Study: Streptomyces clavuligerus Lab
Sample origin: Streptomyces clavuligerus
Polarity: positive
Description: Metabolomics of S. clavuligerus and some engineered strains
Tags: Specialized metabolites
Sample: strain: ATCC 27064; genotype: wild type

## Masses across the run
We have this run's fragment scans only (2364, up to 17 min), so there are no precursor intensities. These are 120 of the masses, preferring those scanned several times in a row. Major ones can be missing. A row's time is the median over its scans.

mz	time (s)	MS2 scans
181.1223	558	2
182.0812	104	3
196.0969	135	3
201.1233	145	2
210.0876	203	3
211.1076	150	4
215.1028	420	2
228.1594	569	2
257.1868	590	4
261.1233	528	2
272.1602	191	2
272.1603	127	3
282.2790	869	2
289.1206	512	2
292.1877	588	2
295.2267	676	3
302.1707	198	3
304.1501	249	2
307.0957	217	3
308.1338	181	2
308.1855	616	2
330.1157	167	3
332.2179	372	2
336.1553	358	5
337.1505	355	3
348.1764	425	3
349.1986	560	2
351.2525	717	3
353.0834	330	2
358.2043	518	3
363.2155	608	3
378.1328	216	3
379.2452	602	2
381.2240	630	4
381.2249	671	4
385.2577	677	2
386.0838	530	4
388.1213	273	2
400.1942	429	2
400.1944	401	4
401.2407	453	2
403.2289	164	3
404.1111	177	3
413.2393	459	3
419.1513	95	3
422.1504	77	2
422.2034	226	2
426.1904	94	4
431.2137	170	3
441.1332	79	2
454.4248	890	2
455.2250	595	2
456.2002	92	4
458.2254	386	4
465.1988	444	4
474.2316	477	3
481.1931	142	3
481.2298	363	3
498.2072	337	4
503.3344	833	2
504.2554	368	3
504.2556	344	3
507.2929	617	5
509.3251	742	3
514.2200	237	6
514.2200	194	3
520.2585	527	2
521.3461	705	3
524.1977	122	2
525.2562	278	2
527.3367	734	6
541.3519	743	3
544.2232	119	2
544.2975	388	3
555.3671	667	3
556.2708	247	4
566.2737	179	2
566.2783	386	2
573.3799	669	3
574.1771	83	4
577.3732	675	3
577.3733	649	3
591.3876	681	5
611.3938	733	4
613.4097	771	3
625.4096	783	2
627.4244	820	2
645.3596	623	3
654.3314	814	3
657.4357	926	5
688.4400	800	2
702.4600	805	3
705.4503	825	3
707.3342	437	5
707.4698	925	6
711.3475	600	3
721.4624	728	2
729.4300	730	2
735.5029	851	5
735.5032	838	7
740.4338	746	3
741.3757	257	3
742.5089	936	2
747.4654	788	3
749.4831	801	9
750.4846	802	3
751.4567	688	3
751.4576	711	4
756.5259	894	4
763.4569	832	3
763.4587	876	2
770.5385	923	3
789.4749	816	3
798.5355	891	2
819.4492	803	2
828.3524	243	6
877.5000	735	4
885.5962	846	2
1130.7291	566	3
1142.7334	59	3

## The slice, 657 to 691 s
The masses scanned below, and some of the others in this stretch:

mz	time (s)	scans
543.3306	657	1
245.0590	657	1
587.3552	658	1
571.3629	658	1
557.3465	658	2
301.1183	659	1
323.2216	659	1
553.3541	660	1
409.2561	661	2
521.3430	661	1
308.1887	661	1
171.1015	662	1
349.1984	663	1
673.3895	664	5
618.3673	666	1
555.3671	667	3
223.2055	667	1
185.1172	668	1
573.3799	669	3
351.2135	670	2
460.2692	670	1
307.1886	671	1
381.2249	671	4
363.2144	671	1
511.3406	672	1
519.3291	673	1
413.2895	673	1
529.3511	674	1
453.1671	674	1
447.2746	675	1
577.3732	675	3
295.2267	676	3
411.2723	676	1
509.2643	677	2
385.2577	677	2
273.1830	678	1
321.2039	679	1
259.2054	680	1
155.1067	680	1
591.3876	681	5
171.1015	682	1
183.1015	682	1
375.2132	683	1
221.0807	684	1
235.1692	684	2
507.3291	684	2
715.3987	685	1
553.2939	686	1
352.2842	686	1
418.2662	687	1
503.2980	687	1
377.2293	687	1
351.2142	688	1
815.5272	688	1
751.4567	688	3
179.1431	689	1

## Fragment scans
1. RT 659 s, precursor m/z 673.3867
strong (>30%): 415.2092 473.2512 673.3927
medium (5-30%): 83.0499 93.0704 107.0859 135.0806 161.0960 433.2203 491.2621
Fragments with one fitting formula: 135.0806 C9H11O+, 107.0859 C8H11+, 93.0704 C7H9+. No confident formula. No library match.

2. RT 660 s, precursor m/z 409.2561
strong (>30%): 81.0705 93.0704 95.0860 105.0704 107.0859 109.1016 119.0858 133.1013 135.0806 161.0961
Fragments with one fitting formula: 135.0806 C9H11O+, 133.1013 C10H13+, 119.0858 C9H11+, 109.1016 C8H13+, 107.0859 C8H11+, 105.0704 C8H9+, 95.0860 C7H11+, 93.0704 C7H9+, 81.0705 C6H9+. No confident formula. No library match.

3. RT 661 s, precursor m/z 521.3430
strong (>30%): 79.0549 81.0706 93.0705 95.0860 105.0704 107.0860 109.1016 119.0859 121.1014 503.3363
Fragments with one fitting formula: 121.1014 C9H13+, 119.0859 C9H11+, 109.1016 C8H13+, 107.0860 C8H11+, 105.0704 C8H9+, 95.0860 C7H11+. No confident formula. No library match.

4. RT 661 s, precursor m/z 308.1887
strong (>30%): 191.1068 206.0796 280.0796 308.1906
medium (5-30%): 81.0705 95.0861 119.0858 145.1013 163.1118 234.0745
Fragments with one fitting formula: 145.1013 C11H13+, 119.0858 C9H11+, 95.0861 C7H11+. No confident formula. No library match.

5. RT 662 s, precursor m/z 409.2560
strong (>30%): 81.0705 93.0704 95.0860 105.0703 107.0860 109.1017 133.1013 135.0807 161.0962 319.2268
Fragments with one fitting formula: 135.0807 C9H11O+, 133.1013 C10H13+, 109.1017 C8H13+, 107.0860 C8H11+, 105.0703 C8H9+, 95.0860 C7H11+, 93.0704 C7H9+. No confident formula. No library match.

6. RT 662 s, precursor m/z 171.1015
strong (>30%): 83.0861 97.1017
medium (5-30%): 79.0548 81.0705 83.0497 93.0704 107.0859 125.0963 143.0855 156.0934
Ion formula C9H15O3+; adduct and structure open. Estimated probability 1.00.
Assigned peaks:
  79.0548: C6H7+ loss of C3H8O3
  81.0705: C6H9+ loss of C3H6O3
  83.0497: C5H7O+ loss of C4H8O2
  83.0861: C6H11+ loss of C3H4O3
  93.0704: C7H9+ loss of C2H6O3
  97.1017: C7H13+ loss of C2H2O3
  107.0859: C8H11+ loss of CH2O2 + H2O
  125.0963: C8H13O+ loss of CH2O2
Ranked candidates for C9H14O3 [M+H]+:
  0.06 3-butyl-3-methyloxolane-2,5-dione, CCCCC1(C)CC(=O)OC1=O
  0.04 4-butyloxane-2,6-dione, CCCCC1CC(=O)OC(=O)C1
  0.90 not listed

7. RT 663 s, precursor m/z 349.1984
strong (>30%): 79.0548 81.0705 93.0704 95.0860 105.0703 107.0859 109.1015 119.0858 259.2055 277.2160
Fragments with one fitting formula: 119.0858 C9H11+, 109.1015 C8H13+, 107.0859 C8H11+, 105.0703 C8H9+, 95.0860 C7H11+, 93.0704 C7H9+. No confident formula. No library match.

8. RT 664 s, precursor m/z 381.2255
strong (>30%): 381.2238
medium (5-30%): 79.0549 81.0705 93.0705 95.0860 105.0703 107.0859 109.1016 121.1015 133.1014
Fragments with one fitting formula: 133.1014 C10H13+, 121.1015 C9H13+, 109.1016 C8H13+, 107.0859 C8H11+, 105.0703 C8H9+, 95.0860 C7H11+, 93.0705 C7H9+. No confident formula. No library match.

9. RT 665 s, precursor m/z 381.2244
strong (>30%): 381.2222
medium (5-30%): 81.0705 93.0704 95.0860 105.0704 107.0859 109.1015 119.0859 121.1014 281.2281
Fragments with one fitting formula: 121.1014 C9H13+, 119.0859 C9H11+, 109.1015 C8H13+, 107.0859 C8H11+, 105.0704 C8H9+, 95.0860 C7H11+, 93.0704 C7H9+. No confident formula. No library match.

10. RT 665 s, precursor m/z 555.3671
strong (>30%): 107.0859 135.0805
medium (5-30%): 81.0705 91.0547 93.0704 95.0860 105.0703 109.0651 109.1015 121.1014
Level 3: related to the [M+H-2H2O]+ ion of Cucurbitacin IIb, CC(C)(O)CCC(=O)C(C)(O)C1C(O)CC2(C)C3CC=C4C(CC(O)C(O)C4(C)C)C3(C)C(=O)CC12C, with +C4H6O (+70.0419 Da). Ion formula C34H51O6+. Treat the relationship as a lead only.
Assigned peaks:
  81.0705: C6H9+
  91.0547: C7H7+
  93.0704: C7H9+
  95.0860: C7H11+
  105.0703: C8H9+
  107.0859: C8H11+
  109.0651: C7H9O+
  109.1015: C8H13+
  121.1014: C9H13+
  135.0805: C9H11O+

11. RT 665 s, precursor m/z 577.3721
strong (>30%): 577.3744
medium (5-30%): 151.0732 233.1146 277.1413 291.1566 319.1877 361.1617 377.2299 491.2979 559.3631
Losses from the precursor: H2O to 559.3631. No confident formula. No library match.

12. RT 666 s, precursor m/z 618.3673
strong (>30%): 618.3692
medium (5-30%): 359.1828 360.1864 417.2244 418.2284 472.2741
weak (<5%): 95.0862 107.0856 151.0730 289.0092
Fragments with one fitting formula: 107.0856 C8H11+. No confident formula. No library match.

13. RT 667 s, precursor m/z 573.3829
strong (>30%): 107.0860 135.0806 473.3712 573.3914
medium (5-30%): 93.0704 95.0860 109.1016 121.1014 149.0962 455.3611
Fragments with one fitting formula: 149.0962 C10H13O+, 135.0806 C9H11O+, 121.1014 C9H13+, 109.1016 C8H13+, 107.0860 C8H11+, 95.0860 C7H11+, 93.0704 C7H9+. No confident formula. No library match.

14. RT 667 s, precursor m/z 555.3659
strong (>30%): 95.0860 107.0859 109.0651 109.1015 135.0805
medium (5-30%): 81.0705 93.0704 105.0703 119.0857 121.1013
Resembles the [M+H-2H2O]+ spectrum of Cucurbitacin IIb (CC(C)(O)CCC(=O)C(C)(O)C1C(O)CC2(C)C3CC=C4C(CC(O)C(O)C4(C)C)C3(C)C(=O)CC12C, m/z 485.3262); the precursor differs by +C4H6O. Ion formula C34H51O6+. The formula is firmer than the structure.
Assigned peaks:
  81.0705: C6H9+
  93.0704: C7H9+
  95.0860: C7H11+
  105.0703: C8H9+
  107.0859: C8H11+
  109.0651: C7H9O+
  109.1015: C8H13+
  119.0857: C9H11+
  121.1013: C9H13+
  135.0805: C9H11O+

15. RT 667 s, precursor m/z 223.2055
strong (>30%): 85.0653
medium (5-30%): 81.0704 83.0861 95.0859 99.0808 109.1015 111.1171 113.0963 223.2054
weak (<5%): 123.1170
Ion formula C15H27O+; adduct and structure open. Estimated probability 1.00.
Assigned peaks:
  81.0704: C6H9+
  83.0861: C6H11+
  85.0653: C5H9O+
  95.0859: C7H11+
  99.0808: C6H11O+
  109.1015: C8H13+
  111.1171: C8H15+
  113.0963: C7H13O+
  123.1170: C9H15+
  223.2054: precursor

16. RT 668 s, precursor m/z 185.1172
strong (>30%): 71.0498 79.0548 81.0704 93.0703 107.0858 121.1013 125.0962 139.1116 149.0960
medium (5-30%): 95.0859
Ion formula C10H17O3+; adduct and structure open. Estimated probability 1.00.
Assigned peaks:
  71.0498: C4H7O+
  79.0548: C6H7+
  81.0704: C6H9+
  93.0703: C7H9+ loss of C3H8O3
  95.0859: C7H11+ loss of C3H6O3
  107.0858: C8H11+ loss of C2H6O3
  121.1013: C9H13+ loss of CH2O2 + H2O
  125.0962: C8H13O+ loss of C2H4O2
  139.1116: C9H15O+ loss of CH2O2
  149.0960: C10H13O+ loss of 2 H2O

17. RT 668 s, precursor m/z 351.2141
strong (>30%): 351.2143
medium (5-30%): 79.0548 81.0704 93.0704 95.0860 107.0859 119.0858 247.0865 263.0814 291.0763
Tentative composition C18H32NaO5+. The call may need more than this one scan. Estimated probability 0.60.
Assigned peaks:
  79.0548: C6H7+
  81.0704: C6H9+
  93.0704: C7H9+
  95.0860: C7H11+
  107.0859: C8H11+
  119.0858: C9H11+
  351.2143: precursor

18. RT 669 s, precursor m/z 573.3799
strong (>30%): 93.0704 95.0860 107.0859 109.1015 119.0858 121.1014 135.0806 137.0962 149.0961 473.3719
Ion formula C34H53O7+; adduct and structure open. Estimated probability 0.99.
Assigned peaks:
  93.0704: C7H9+
  95.0860: C7H11+
  107.0859: C8H11+
  109.1015: C8H13+
  119.0858: C9H11+
  121.1014: C9H13+
  135.0806: C9H11O+
  137.0962: C9H13O+
  149.0961: C10H13O+

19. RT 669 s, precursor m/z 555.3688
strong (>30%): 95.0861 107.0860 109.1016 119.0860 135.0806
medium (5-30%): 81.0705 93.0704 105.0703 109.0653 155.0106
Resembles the [M+H-2H2O]+ spectrum of Cucurbitacin IIb (CC(C)(O)CCC(=O)C(C)(O)C1C(O)CC2(C)C3CC=C4C(CC(O)C(O)C4(C)C)C3(C)C(=O)CC12C, m/z 485.3262); the precursor differs by +C4H6O. Ion formula C34H51O6+. The scaffold is a hypothesis.
Assigned peaks:
  81.0705: C6H9+
  93.0704: C7H9+
  95.0861: C7H11+
  105.0703: C8H9+
  107.0860: C8H11+
  109.0653: C7H9O+
  109.1016: C8H13+
  119.0860: C9H11+
  135.0806: C9H11O+

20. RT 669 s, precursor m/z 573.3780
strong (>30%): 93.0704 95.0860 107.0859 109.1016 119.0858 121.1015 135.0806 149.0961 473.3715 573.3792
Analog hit: alisol A 24-acetate | CC(=O)OC(C(O)CC(C)C1=C2CC(O)C3C4(C)CCC(=O)C(C)(C)C4CCC3(C)C2(C)CC1)C(C)(C)O | [M+H-H2O]+ | delta +58.0055 | +C2H2O2. Ion formula C34H53O7+. The formula is firmer than the structure.
Assigned peaks:
  93.0704: C7H9+
  95.0860: C7H11+
  107.0859: C8H11+
  109.1016: C8H13+
  119.0858: C9H11+
  121.1015: C9H13+
  135.0806: C9H11O+
  149.0961: C10H13O+
  573.3792: precursor

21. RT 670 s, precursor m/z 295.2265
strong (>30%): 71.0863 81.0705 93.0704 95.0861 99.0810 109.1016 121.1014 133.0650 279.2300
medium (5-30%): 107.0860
Likely formula C18H30O3 ([M+H]+, ion C18H31O3+). Estimated probability 0.88.
Assigned peaks:
  71.0863: C5H11+
  81.0705: C6H9+
  93.0704: C7H9+
  95.0861: C7H11+
  99.0810: C6H11O+
  107.0860: C8H11+
  109.1016: C8H13+
  121.1014: C9H13+
  133.0650: C9H9O+

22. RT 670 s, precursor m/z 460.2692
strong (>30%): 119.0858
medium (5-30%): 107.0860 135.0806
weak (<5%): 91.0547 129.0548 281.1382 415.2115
Tentative formulas, best first: C26H38NO6+ 0.89. If C26H38NO6+: fragments: 415.2115 C24H31O6+, 135.0806 C9H11O+, 119.0858 C9H11+, 107.0860 C8H11+. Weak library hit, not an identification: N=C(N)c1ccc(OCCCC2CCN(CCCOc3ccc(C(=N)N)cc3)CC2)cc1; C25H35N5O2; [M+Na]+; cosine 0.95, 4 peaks.

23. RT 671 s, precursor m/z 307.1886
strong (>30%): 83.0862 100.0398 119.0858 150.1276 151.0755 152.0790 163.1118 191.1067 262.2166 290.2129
Fragments with one fitting formula: 163.1118 C11H15O+, 151.0755 C9H11O2+, 150.1276 C10H16N+, 100.0398 C4H6NO2+. No confident formula. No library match.

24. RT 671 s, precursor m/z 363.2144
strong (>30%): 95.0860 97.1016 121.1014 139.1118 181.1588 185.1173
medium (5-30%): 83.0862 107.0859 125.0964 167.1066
Tentative composition C19H32NaO5+. This ion alone may not settle the call. Estimated probability 0.87.
Assigned peaks:
  83.0862: C6H11+
  95.0860: C7H11+
  97.1016: C7H13+
  107.0859: C8H11+
  121.1014: C9H13+
  125.0964: C8H13O+
  139.1118: C9H15O+
  167.1066: C10H15O2+
  181.1588: C12H21O+
  185.1173: C10H17O3+

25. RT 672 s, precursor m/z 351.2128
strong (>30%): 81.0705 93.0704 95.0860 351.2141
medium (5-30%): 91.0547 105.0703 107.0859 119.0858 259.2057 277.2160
Tentative composition C18H32NaO5+. Estimated probability 0.58.
Assigned peaks:
  81.0705: C6H9+
  91.0547: C7H7+
  93.0704: C7H9+
  95.0860: C7H11+
  105.0703: C8H9+
  107.0859: C8H11+
  119.0858: C9H11+
  259.2057: C18H27O+
  277.2160: C18H29O2+
  351.2141: precursor

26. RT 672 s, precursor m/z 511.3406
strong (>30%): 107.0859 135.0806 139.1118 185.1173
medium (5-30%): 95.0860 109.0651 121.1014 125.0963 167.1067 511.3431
Ion formula C32H47O5+; adduct and structure open. Estimated probability 1.00.
Assigned peaks:
  95.0860: C7H11+
  107.0859: C8H11+
  109.0651: C7H9O+
  121.1014: C9H13+
  125.0963: C8H13O+
  135.0806: C9H11O+
  139.1118: C9H15O+
  167.1067: C10H15O2+
  185.1173: C10H17O3+
  511.3431: precursor

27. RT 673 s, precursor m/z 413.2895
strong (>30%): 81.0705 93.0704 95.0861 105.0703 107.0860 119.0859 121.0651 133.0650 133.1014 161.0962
Formula only (level 4): C23H40O6, [M+H]+.
Assigned peaks:
  81.0705: C6H9+
  93.0704: C7H9+
  95.0861: C7H11+
  105.0703: C8H9+
  107.0860: C8H11+
  119.0859: C9H11+
  121.0651: C8H9O+
  133.0650: C9H9O+
  133.1014: C10H13+
  161.0962: C11H13O+

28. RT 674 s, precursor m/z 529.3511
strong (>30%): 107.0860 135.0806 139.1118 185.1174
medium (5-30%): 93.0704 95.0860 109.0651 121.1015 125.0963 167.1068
Ion formula C32H49O6+; adduct and structure open. Estimated probability 0.97.
Assigned peaks:
  93.0704: C7H9+
  95.0860: C7H11+
  107.0860: C8H11+
  109.0651: C7H9O+
  121.1015: C9H13+
  125.0963: C8H13O+
  135.0806: C9H11O+
  139.1118: C9H15O+
  167.1068: C10H15O2+
  185.1174: C10H17O3+

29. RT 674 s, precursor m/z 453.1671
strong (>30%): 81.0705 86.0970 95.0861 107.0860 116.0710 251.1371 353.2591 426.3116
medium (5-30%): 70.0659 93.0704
Fragments with one fitting formula: 116.0710 C5H10NO2+, 107.0860 C8H11+, 95.0861 C7H11+, 93.0704 C7H9+. No confident formula. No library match.

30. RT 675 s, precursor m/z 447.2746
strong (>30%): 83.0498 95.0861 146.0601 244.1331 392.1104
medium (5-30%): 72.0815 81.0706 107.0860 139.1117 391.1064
Fragments with one fitting formula: 139.1117 C9H15O+, 107.0860 C8H11+, 95.0861 C7H11+. No confident formula. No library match.

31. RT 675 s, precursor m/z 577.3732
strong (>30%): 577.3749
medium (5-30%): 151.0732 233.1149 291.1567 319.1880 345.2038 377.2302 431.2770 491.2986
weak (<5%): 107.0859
Fragments with one fitting formula: 107.0859 C8H11+. No confident formula. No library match.

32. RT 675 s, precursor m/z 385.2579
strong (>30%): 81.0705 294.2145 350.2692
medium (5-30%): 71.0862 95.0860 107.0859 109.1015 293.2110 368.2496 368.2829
Tentative composition C21H37O6+. This ion alone may not settle the call. Some main peaks are unassigned, so the spectrum may be mixed.

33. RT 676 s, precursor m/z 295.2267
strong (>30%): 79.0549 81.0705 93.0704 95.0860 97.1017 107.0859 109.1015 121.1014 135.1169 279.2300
Ion formula C18H31O3+; adduct and structure open. Estimated probability 1.00.
Assigned peaks:
  79.0549: C6H7+
  81.0705: C6H9+
  93.0704: C7H9+
  95.0860: C7H11+
  97.1017: C7H13+
  107.0859: C8H11+
  109.1015: C8H13+
  121.1014: C9H13+
  135.1169: C10H15+

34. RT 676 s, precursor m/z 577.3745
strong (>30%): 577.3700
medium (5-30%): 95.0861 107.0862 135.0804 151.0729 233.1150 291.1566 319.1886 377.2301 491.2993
Fragments with one fitting formula: 135.0804 C9H11O+, 95.0861 C7H11+. No confident formula. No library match.

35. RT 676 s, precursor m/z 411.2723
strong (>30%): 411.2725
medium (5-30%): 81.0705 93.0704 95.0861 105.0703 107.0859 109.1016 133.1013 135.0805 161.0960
Ion formula C23H39O6+; adduct and structure open. Estimated probability 0.99.
Assigned peaks:
  81.0705: C6H9+
  93.0704: C7H9+
  95.0861: C7H11+
  105.0703: C8H9+
  107.0859: C8H11+
  109.1016: C8H13+
  133.1013: C10H13+
  135.0805: C9H11O+
  161.0960: C11H13O+
  411.2725: precursor

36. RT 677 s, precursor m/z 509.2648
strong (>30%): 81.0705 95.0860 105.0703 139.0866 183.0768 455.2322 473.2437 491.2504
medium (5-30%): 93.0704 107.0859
Likely formula C29H36N2O6 ([M+H]+, ion C29H37N2O6+). Estimated probability 0.94. Class: Prenol lipids.
Assigned peaks:
  81.0705: C6H9+
  93.0704: C7H9+
  95.0860: C7H11+
  105.0703: C8H9+
  107.0859: C8H11+
  139.0866: C7H11N2O+
  183.0768: C8H11N2O3+
  455.2322: C29H31N2O3+ loss of 3 H2O
  473.2437: C29H33N2O4+ loss of 2 H2O

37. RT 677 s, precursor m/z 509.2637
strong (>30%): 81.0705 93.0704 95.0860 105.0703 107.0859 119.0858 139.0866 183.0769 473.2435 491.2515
Likely formula C29H36N2O6 ([M+H]+, ion C29H37N2O6+). Estimated probability 0.94. Class: Prenol lipids.
Assigned peaks:
  81.0705: C6H9+
  93.0704: C7H9+
  95.0860: C7H11+
  105.0703: C8H9+
  107.0859: C8H11+
  119.0858: C9H11+
  139.0866: C7H11N2O+
  183.0769: C8H11N2O3+
  473.2435: C29H33N2O4+ loss of 2 H2O

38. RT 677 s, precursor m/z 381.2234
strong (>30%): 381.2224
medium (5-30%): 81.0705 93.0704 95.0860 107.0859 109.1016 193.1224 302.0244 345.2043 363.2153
Fragments with one fitting formula: 109.1016 C8H13+, 107.0859 C8H11+, 95.0860 C7H11+, 93.0704 C7H9+. No confident formula. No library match.

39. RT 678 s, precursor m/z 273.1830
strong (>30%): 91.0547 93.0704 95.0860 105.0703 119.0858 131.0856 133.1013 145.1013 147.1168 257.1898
Fragments with one fitting formula: 147.1168 C11H15+, 133.1013 C10H13+, 119.0858 C9H11+, 105.0703 C8H9+, 95.0860 C7H11+, 93.0704 C7H9+, 91.0547 C7H7+. No confident formula. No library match.

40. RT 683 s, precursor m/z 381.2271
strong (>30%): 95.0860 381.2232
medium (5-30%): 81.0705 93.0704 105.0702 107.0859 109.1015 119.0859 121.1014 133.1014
Fragments with one fitting formula: 133.1014 C10H13+, 121.1014 C9H13+, 119.0859 C9H11+, 109.1015 C8H13+, 107.0859 C8H11+, 105.0702 C8H9+, 95.0860 C7H11+, 93.0704 C7H9+. No confident formula. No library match.

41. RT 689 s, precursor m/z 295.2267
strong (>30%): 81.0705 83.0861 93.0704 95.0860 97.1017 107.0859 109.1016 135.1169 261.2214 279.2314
Ion formula C18H31O3+; adduct and structure open. Estimated probability 1.00.
Assigned peaks:
  81.0705: C6H9+
  83.0861: C6H11+
  93.0704: C7H9+
  95.0860: C7H11+
  97.1017: C7H13+
  107.0859: C8H11+
  109.1016: C8H13+
  135.1169: C10H15+

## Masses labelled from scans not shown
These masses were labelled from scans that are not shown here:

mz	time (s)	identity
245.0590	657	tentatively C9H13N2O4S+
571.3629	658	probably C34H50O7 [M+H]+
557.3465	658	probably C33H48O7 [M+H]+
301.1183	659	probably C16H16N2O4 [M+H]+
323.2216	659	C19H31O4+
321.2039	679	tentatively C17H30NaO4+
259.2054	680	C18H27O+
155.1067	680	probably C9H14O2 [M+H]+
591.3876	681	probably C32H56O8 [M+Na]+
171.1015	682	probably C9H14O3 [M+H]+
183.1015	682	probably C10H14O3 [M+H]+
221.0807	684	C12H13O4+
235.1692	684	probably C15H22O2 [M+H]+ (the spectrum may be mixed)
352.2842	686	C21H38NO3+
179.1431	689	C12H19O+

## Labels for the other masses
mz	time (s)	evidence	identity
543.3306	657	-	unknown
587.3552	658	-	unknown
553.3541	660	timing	probably [M+H-H2O]+ of the molecule that gives 571.3629 (C34H50O7)
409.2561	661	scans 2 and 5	unknown
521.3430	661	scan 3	unknown
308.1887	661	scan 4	unknown
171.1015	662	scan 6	C9H15O3+
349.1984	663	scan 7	unknown
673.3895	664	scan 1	unknown
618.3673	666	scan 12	unknown
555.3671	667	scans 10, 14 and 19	C34H51O6+
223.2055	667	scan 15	C15H27O+
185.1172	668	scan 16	C10H17O3+
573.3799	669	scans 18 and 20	C34H53O7+
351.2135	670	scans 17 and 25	tentatively C18H32NaO5+
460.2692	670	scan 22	unknown
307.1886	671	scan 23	unknown
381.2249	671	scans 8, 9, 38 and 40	unknown
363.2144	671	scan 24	tentatively C19H32NaO5+
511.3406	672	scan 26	C32H47O5+
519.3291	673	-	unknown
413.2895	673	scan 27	probably C23H40O6 [M+H]+
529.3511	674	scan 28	C32H49O6+
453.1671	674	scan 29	unknown
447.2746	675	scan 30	unknown
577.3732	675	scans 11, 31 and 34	unknown
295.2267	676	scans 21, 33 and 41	probably C18H30O3 [M+H]+
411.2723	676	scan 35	C23H39O6+
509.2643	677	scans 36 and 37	probably C29H36N2O6 [M+H]+
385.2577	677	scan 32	tentatively C21H37O6+ (the spectrum may be mixed)
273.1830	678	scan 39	unknown
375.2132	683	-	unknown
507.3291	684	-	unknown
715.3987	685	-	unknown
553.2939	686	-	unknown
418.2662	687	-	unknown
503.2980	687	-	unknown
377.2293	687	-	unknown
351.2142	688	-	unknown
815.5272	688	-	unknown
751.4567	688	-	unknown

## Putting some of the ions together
- At 658 s, 2 masses probably come from one molecule, C34H50O7: 571.3629 [M+H]+ and 553.3541 [M+H-H2O]+.